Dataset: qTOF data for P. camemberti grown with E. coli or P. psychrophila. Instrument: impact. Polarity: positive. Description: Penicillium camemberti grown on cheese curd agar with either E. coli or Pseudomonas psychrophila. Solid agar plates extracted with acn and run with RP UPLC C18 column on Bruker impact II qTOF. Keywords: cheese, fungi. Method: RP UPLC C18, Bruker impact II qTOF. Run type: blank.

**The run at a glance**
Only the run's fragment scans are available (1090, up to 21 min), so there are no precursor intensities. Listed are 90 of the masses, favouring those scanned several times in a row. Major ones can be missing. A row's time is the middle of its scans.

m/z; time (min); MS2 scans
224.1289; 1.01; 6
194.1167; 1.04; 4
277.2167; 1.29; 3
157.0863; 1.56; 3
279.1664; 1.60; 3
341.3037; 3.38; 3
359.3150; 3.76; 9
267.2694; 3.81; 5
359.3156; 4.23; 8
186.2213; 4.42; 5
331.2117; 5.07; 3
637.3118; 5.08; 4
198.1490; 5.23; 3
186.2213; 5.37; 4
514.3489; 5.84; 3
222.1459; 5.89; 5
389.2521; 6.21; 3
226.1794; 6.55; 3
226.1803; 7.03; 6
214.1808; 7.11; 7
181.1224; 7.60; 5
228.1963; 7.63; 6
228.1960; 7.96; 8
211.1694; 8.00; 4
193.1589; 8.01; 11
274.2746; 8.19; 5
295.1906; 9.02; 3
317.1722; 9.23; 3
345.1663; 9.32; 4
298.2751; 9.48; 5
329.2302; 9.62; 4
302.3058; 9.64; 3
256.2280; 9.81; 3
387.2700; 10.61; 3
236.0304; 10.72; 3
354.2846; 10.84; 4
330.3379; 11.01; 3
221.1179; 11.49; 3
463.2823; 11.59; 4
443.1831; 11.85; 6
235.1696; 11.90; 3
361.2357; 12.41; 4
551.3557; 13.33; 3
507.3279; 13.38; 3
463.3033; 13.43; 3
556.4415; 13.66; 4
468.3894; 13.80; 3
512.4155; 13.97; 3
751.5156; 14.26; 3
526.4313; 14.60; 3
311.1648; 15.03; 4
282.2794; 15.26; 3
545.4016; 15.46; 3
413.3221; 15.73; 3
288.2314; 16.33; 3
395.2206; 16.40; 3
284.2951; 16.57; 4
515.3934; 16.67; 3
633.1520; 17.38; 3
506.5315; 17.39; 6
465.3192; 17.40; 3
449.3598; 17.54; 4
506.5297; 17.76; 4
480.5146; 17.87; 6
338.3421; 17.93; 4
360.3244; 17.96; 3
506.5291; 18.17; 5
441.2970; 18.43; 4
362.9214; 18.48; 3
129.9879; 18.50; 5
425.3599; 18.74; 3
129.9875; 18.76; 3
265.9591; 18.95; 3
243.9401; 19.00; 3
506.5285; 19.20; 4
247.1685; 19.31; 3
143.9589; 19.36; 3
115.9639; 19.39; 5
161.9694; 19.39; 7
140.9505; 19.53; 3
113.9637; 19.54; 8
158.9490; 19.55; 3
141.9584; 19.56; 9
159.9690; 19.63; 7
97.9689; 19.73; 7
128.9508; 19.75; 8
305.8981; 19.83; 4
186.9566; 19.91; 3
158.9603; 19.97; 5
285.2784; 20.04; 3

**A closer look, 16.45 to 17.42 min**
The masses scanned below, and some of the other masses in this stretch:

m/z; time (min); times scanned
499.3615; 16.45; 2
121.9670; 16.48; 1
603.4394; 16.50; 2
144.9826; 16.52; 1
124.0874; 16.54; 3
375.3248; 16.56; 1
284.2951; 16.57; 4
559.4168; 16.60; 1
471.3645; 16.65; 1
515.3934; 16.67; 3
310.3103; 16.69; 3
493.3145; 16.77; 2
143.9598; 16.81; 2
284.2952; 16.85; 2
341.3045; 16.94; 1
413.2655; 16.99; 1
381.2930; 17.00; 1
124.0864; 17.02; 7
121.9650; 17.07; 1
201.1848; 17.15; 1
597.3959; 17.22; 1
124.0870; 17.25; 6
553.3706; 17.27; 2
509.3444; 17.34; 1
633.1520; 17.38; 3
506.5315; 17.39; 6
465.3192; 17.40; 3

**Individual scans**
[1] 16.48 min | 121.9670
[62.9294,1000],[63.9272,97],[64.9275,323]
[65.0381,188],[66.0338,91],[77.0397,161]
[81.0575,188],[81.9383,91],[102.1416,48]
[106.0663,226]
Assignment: Reads as inorganic or metal-containing ion.

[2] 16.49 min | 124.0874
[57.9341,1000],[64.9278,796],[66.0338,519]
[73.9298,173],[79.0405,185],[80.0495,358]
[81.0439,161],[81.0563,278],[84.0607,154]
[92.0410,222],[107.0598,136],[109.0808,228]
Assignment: Ion formula probably C6H10N3+. Much of the strong signal is not assigned to this ion.

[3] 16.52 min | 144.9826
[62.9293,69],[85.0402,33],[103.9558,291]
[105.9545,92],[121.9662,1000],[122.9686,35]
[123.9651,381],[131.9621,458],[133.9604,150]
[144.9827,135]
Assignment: Reads as inorganic or metal-containing ion.

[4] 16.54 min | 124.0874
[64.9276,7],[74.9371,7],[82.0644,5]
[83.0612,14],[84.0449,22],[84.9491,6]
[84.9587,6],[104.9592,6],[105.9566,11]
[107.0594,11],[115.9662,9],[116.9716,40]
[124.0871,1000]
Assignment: Ion formula probably C6H10N3+.

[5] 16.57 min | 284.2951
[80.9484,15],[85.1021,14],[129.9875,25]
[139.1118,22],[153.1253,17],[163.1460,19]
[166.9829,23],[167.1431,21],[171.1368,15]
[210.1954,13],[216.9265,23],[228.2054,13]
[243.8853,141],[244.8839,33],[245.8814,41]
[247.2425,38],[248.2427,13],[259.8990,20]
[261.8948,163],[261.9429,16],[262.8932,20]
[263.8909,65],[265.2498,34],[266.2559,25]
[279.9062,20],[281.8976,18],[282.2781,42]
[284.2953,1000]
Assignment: Ion formula probably C18H38NO+.

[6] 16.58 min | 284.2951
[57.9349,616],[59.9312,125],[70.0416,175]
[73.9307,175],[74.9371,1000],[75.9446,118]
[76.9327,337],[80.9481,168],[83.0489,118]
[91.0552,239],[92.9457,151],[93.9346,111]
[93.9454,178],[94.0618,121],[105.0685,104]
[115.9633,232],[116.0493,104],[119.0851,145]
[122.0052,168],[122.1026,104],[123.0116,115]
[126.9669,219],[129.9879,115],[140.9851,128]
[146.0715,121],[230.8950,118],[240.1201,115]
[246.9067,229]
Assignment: Ion formula probably C18H38NO+. Much of the strong signal is not assigned to this ion.

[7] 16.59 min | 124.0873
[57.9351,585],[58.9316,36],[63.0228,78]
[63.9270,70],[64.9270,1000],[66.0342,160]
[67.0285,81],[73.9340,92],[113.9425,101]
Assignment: Ion formula probably C6H10N3+. Much of the strong signal is not assigned to this ion.

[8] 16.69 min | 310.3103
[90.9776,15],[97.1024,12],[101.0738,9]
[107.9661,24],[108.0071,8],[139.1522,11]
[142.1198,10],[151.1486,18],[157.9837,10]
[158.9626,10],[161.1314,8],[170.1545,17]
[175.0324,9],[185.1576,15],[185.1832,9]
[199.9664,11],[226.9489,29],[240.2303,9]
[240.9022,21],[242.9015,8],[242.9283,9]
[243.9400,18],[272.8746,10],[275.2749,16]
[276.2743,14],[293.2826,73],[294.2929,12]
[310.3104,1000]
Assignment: Ion formula probably C20H40NO+.

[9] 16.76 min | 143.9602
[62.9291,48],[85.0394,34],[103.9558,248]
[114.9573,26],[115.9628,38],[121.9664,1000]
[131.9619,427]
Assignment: Reads as inorganic or metal-containing ion.

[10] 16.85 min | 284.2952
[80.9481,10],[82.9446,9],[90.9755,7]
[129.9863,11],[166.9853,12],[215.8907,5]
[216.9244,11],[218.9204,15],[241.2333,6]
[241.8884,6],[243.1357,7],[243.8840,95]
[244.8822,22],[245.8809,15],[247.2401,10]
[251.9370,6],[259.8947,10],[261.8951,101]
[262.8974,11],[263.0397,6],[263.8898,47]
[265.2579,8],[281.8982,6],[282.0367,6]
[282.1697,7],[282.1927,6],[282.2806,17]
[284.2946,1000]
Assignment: Ion formula probably C18H38NO+.

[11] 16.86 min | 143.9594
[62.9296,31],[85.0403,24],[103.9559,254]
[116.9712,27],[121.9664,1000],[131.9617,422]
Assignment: Reads as inorganic or metal-containing ion.

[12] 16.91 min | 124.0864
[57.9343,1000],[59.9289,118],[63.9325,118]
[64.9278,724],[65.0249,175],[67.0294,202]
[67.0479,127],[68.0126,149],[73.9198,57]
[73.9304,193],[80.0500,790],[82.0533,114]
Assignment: Ion formula probably C6H10N3+. Much of the strong signal is not assigned to this ion.

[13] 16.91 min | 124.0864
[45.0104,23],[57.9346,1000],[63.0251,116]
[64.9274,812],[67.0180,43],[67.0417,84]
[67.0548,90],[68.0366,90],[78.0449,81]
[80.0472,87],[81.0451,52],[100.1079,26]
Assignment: Ion formula probably C6H10N3+. Much of the strong signal is not assigned to this ion.

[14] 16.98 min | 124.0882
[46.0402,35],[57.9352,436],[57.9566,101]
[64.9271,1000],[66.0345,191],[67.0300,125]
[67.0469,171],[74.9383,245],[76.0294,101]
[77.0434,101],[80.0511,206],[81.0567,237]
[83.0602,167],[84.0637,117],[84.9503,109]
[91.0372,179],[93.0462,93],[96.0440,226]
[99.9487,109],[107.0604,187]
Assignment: Ion formula probably C6H10N3+. This scan alone may not settle the call. Much of the strong signal is not assigned to this ion.

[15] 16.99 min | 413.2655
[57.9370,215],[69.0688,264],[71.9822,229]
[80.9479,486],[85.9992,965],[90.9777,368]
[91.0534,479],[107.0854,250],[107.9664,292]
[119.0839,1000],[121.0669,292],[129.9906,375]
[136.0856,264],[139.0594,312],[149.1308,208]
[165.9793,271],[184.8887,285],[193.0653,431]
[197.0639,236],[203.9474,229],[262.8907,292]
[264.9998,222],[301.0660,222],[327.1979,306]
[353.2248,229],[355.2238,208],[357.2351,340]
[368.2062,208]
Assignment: Ion formula probably C24H38NaO4+. The call may need more than this one scan.

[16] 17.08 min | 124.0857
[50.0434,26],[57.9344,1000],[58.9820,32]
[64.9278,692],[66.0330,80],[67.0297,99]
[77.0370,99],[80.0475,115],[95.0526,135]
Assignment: Ion formula probably C6H10N3+. Much of the strong signal is not assigned to this ion.

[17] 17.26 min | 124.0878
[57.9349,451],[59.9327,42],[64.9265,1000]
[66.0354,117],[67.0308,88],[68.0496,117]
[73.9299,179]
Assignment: Ion formula probably C6H10N3+. This scan alone may not settle the call. Much of the strong signal is not assigned to this ion.

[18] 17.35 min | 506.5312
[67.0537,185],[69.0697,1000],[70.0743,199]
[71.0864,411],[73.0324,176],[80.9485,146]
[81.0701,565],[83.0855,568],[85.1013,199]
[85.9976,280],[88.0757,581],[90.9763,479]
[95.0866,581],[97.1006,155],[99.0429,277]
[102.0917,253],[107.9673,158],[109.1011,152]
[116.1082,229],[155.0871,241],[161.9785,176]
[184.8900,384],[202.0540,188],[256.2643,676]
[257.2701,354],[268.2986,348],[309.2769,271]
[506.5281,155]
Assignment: Ion formula C34H68NO+; adduct and structure open. This scan alone may not settle the call.

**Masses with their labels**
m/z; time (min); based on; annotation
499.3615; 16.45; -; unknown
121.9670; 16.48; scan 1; probably an inorganic or metal-containing ion
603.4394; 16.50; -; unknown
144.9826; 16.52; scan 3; probably an inorganic or metal-containing ion
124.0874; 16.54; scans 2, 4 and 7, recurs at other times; tentatively C6H10N3+ (the spectrum may be mixed) (perhaps background, or a peak's tail)
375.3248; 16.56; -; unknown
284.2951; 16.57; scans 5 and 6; tentatively C18H38NO+
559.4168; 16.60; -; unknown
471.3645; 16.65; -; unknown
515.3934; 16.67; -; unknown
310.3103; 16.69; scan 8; tentatively C20H40NO+
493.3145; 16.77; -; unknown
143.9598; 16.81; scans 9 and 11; probably an inorganic or metal-containing ion
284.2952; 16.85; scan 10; tentatively C18H38NO+
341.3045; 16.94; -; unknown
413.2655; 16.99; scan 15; tentatively C24H38NaO4+
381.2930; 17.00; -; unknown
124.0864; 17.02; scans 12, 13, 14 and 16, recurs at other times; tentatively C6H10N3+ (the spectrum may be mixed) (perhaps background, or a peak's tail)
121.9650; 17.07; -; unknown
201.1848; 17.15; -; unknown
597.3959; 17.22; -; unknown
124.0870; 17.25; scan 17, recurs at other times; tentatively C6H10N3+ (the spectrum may be mixed) (perhaps background, or a peak's tail)
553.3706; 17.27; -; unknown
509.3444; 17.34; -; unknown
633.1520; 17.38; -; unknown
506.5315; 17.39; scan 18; probably C34H68NO+
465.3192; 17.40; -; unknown